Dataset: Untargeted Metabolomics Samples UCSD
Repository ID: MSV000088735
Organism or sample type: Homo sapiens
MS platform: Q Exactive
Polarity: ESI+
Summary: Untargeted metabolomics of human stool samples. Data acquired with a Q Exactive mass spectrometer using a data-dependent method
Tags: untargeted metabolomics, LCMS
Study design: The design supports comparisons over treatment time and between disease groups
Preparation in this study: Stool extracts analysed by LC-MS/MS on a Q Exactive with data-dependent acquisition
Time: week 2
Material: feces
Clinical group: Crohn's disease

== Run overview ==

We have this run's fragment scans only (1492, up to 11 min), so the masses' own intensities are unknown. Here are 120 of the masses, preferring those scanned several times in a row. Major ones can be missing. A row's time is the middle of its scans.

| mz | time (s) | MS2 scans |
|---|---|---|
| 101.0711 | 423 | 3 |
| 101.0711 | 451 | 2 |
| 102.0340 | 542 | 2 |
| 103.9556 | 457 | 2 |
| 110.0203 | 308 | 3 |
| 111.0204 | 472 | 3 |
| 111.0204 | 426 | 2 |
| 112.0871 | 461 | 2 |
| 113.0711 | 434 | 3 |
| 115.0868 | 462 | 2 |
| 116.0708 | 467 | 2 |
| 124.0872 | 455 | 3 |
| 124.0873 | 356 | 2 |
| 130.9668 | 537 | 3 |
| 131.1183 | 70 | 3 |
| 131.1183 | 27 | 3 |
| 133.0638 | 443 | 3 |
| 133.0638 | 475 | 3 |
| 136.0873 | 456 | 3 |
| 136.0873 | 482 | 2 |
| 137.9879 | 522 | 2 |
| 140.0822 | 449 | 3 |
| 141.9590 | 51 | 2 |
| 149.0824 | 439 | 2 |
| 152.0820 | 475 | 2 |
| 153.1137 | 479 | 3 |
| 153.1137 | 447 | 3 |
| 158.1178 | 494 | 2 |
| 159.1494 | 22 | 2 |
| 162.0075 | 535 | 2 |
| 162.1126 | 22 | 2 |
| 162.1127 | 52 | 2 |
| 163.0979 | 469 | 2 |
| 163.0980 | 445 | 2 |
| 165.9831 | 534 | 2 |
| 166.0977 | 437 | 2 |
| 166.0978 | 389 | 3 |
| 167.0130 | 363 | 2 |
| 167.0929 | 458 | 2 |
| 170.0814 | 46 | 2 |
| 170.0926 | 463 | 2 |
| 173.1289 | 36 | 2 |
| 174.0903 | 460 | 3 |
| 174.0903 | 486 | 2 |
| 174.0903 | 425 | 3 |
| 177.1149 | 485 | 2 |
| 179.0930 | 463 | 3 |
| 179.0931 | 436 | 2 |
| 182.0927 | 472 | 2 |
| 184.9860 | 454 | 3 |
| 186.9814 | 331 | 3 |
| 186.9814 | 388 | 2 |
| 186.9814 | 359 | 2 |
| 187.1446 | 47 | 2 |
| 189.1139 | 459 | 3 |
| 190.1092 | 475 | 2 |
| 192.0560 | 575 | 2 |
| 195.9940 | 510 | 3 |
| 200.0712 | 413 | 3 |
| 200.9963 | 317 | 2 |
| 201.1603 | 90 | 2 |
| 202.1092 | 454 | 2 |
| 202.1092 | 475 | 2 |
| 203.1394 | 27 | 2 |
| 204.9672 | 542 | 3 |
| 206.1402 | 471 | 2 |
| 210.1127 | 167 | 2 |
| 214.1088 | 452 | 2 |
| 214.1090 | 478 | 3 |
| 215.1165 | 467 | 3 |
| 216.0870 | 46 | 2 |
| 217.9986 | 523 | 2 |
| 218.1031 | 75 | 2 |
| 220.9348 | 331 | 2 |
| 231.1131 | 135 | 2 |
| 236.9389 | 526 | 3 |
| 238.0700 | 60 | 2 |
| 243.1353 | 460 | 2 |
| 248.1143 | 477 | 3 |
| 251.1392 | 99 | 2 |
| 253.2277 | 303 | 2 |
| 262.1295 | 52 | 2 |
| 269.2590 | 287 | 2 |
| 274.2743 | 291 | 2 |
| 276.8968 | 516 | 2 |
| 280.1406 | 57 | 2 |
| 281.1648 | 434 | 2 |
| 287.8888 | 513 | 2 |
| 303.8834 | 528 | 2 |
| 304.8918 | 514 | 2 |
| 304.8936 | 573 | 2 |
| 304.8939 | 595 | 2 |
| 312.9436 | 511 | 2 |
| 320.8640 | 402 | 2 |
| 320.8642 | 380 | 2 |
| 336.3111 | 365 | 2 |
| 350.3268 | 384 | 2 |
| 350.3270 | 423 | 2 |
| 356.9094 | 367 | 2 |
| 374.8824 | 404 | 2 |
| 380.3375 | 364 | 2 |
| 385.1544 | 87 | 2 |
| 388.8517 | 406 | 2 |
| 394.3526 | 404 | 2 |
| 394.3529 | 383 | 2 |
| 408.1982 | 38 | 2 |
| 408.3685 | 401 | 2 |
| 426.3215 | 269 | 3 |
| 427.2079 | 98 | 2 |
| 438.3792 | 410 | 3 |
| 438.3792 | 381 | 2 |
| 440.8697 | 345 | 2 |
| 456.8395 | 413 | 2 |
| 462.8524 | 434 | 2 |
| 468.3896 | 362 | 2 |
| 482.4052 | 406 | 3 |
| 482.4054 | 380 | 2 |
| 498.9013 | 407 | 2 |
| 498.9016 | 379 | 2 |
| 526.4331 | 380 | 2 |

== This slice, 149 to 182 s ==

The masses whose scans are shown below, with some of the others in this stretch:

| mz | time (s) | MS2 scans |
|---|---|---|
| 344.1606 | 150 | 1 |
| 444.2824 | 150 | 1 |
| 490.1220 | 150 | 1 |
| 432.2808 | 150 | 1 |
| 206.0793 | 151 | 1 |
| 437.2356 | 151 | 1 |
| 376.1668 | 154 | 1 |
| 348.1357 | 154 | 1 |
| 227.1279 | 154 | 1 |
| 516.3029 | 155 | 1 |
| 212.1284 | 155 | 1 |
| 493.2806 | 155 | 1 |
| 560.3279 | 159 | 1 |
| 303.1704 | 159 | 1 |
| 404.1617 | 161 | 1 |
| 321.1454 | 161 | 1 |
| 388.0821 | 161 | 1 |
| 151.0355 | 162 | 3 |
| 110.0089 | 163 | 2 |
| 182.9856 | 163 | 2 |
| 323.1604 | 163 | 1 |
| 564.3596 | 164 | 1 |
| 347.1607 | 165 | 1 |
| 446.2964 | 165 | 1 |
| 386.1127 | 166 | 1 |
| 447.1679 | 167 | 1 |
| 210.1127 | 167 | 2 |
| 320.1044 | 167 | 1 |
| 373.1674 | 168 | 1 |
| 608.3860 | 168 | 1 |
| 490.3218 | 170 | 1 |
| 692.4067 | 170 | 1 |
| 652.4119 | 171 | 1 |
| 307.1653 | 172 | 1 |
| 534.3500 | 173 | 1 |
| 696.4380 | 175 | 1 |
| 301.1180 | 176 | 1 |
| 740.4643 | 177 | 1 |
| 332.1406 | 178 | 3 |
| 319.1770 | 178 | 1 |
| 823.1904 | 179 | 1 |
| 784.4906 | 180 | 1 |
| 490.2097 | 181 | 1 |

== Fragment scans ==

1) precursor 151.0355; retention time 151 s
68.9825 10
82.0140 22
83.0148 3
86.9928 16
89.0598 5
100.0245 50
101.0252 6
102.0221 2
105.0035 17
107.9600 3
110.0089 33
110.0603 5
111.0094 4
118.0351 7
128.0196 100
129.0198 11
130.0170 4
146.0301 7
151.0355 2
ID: Reads as magnesium adduct ion (MgC5H7N2O2+).

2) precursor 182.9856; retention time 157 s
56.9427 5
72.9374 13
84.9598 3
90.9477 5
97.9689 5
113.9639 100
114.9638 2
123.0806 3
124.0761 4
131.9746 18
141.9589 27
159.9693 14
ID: Likely inorganic or metal-containing ion.

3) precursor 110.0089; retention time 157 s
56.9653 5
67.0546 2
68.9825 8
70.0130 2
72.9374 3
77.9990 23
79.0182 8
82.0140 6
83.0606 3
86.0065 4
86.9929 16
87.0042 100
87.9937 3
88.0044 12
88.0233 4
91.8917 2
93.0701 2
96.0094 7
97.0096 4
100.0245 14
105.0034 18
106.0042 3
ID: Reads as magnesium adduct ion (MgC3H4NO2+).

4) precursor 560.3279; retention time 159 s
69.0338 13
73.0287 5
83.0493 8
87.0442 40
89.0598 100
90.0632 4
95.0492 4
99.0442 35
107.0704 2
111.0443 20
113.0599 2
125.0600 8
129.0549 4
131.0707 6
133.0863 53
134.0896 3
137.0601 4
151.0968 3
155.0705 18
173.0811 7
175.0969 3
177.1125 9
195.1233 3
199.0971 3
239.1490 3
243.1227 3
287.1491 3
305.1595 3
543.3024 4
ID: C24H50NO13+; most likely C24H46O13 as [M+NH4]+. No structure assigned.

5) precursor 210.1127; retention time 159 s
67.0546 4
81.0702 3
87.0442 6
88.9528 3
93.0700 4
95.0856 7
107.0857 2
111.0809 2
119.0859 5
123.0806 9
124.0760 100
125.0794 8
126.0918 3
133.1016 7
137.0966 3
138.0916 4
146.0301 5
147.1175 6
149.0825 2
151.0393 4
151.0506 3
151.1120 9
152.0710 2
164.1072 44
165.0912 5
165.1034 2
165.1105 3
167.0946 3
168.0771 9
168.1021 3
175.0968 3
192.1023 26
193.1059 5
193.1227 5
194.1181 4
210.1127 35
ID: Ion formula C11H16NO3+; adduct and structure open.

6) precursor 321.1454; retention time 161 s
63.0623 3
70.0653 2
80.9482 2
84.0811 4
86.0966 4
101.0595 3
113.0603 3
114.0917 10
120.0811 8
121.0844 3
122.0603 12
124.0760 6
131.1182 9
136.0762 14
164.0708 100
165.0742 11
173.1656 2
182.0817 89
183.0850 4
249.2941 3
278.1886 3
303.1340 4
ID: Ion formula C16H21N2O5+; adduct and structure open.

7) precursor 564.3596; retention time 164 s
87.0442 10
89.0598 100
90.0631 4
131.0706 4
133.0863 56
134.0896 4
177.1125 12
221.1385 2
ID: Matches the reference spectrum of dodecaethylene glycol. Formula C24H50O13, ion [M+NH4]+, structure O(CCO)CCOCCOCCOCCOCCOCCOCCOCCOCCOCCOCCO. Isomers are not excluded. Belongs to Organooxygen compounds.

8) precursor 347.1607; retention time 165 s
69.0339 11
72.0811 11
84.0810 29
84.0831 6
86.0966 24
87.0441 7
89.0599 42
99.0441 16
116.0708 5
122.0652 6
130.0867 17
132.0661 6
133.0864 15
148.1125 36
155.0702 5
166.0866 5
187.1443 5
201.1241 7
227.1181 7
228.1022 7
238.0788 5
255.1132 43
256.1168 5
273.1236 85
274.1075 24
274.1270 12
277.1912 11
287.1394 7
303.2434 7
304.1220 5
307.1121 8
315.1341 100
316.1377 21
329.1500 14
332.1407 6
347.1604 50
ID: C18H23N2O5+; most likely C18H22N2O5 as [M+H]+. No structure assigned.

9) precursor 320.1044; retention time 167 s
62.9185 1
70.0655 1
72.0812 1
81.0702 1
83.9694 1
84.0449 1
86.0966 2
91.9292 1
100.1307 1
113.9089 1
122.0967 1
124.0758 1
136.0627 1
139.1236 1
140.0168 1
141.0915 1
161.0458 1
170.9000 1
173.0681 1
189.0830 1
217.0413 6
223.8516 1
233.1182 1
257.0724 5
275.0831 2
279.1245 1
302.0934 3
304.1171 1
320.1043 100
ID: Tentative composition C15H15FN3O4+.

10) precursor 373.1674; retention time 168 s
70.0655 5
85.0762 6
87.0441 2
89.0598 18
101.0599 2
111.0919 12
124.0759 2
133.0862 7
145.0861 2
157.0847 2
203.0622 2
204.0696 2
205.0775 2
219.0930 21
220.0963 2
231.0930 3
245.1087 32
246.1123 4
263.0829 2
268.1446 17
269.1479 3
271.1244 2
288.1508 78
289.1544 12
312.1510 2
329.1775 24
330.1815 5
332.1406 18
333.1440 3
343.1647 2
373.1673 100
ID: C19H22FN4O3+; most likely C19H21FN4O3 as [M+H]+. No structure assigned.
Ranked candidates for C19H21FN4O3 [M+H]+: CC(=N)N1CCN(c2cc3c(cc2F)c(=O)c(C(=O)O)cn3C2CC2)CC1 (in silico), p=0.11; other, p=0.89

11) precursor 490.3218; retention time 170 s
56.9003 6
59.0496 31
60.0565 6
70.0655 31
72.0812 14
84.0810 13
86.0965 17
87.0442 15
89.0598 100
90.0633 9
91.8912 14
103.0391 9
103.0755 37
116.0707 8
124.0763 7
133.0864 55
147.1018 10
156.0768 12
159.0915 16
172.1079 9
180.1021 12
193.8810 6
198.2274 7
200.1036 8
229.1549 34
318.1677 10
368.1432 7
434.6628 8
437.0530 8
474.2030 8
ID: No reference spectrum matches. No confident formula. By mass alone: 133.0864 C6H13O3+, 103.0755 C5H11O2+, 89.0598 C4H9O2+, 70.0655 C4H8N+, 59.0496 C3H7O+. Commonly read as 133.0864 (polyethylene glycol unit), 89.0598 (polyethylene glycol unit), 70.0655 (proline immonium), though other structures fit.

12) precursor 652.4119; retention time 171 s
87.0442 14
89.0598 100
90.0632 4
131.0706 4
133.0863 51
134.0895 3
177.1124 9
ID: Tentative: HO-PEG14-OH (C28H58O15, [M+NH4]+), OCCOCCOCCOCCOCCOCCOCCOCCOCCOCCOCCOCCOCCOCCO, or a close isomer.

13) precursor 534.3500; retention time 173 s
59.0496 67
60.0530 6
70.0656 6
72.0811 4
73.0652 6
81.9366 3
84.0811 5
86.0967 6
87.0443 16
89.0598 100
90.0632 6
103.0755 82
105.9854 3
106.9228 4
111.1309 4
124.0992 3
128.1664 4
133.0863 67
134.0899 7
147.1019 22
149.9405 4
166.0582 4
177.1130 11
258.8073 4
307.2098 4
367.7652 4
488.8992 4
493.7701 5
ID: Likely COCCOCCOCCOCCOCCOCCOCCOCCOCCOCCOCCO (C23H48O12, [M+NH4]+).
Ranked candidates for C23H48O12 [M+NH4]+: COCCOCCOCCOCCOCCOCCOCCOCCOCCOCCOCCO, p=0.71; other, p=0.29

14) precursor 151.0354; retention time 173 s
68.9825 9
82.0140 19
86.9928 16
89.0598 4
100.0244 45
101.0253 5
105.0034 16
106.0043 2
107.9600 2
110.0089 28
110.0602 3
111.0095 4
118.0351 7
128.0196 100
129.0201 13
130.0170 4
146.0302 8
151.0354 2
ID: Reads as magnesium adduct ion (MgC5H7N2O2+).

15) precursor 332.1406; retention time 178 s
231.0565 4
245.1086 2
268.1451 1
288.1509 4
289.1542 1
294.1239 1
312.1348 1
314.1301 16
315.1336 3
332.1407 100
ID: Ion formula C17H19FN3O3+; adduct and structure open. Class: Quinolines and derivatives.

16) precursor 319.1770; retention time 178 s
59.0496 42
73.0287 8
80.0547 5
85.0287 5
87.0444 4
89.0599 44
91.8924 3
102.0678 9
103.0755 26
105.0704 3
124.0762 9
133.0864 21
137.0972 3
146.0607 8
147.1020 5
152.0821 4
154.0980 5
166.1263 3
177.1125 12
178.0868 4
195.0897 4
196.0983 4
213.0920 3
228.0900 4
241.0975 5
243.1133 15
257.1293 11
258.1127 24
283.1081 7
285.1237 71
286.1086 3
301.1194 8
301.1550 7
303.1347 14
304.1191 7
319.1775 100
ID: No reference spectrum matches. No confident formula. By mass alone: 133.0864 C6H13O3+, 124.0762 C7H10NO+, 103.0755 C5H11O2+, 89.0599 C4H9O2+, 59.0496 C3H7O+. Commonly read as 133.0864 (polyethylene glycol unit), 89.0599 (polyethylene glycol unit), though other structures fit.

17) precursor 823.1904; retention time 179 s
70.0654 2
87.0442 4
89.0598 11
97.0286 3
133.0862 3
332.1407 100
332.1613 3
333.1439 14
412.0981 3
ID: Tentative composition C34H37F2N6O12S2+.

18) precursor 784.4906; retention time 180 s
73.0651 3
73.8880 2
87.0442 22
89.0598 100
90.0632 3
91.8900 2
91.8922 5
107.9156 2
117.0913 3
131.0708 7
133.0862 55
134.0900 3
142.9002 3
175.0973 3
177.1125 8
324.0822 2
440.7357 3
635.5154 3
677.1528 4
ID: Likely HO-PEG17-OH, OCCOCCOCCOCCOCCOCCOCCOCCOCCOCCOCCOCCOCCOCCOCCOCCOCCO (C34H70O18, [M+NH4]+). Class: Organooxygen compounds.
Ranked candidates for C34H70O18 [M+NH4]+: HO-PEG17-OH, OCCOCCOCCOCCOCCOCCOCCOCCOCCOCCOCCOCCOCCOCCOCCOCCOCCO, p=0.86; other, p=0.14

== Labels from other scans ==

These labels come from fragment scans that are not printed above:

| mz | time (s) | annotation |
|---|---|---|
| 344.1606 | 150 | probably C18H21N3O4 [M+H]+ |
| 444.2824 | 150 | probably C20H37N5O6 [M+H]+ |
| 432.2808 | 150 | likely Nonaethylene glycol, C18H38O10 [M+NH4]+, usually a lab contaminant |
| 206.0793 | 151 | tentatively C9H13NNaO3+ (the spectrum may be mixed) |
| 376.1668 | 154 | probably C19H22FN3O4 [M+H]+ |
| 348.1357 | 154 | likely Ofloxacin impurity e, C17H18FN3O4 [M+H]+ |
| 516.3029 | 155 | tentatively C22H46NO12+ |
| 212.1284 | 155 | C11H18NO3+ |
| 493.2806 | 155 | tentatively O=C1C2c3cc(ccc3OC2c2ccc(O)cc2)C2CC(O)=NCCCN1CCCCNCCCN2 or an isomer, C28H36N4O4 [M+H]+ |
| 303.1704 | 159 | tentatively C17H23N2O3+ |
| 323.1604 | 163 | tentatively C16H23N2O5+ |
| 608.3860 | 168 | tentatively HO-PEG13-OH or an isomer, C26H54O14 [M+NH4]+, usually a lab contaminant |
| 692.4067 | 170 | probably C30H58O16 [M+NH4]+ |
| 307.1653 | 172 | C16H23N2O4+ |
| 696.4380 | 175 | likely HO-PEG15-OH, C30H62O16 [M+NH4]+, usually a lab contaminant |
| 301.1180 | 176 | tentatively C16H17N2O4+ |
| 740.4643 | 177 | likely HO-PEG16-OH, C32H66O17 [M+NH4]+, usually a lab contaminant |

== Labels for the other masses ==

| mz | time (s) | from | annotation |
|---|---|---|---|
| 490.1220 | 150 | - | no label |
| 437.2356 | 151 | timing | probably [M+Na]+ of the molecule that gives 432.2808 (likely Nonaethylene glycol), usually a lab contaminant |
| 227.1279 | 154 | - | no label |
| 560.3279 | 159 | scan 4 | probably C24H46O13 [M+NH4]+ |
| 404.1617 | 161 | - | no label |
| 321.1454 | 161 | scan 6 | C16H21N2O5+ |
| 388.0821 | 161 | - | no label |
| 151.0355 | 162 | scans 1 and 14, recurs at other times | probably a magnesium adduct ion (perhaps background, or a peak's tail) |
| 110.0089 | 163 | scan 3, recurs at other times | probably a magnesium adduct ion (perhaps background, or a peak's tail) |
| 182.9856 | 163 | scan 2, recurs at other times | probably an inorganic or metal-containing ion (perhaps background, or a peak's tail) |
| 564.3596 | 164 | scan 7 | putatively dodecaethylene glycol, C24H50O13 [M+NH4]+, usually a lab contaminant |
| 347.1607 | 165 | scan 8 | probably C18H22N2O5 [M+H]+ |
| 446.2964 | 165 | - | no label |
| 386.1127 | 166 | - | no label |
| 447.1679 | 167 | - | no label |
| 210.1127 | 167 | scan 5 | C11H16NO3+ |
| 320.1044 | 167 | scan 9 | tentatively C15H15FN3O4+ |
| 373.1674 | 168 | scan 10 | probably C19H21FN4O3 [M+H]+ |
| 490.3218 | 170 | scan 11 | no label |
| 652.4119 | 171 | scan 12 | tentatively HO-PEG14-OH or an isomer, C28H58O15 [M+NH4]+, usually a lab contaminant |
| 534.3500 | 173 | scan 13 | likely COCCOCCOCCOCCOCCOCCOCCOCCOCCOCCOCCO, C23H48O12 [M+NH4]+, usually a lab contaminant |
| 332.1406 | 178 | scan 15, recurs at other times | C17H19FN3O3+ (perhaps background, or a peak's tail) |
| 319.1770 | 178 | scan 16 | no label |
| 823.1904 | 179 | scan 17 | tentatively C34H37F2N6O12S2+ |
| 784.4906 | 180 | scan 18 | likely HO-PEG17-OH, C34H70O18 [M+NH4]+, usually a lab contaminant |
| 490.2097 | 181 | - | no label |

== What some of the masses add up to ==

- At 150 s, 2 masses probably come from one molecule, likely Nonaethylene glycol (C18H38O10), usually a lab contaminant: 432.2808 [M+NH4]+ and 437.2356 [M+Na]+.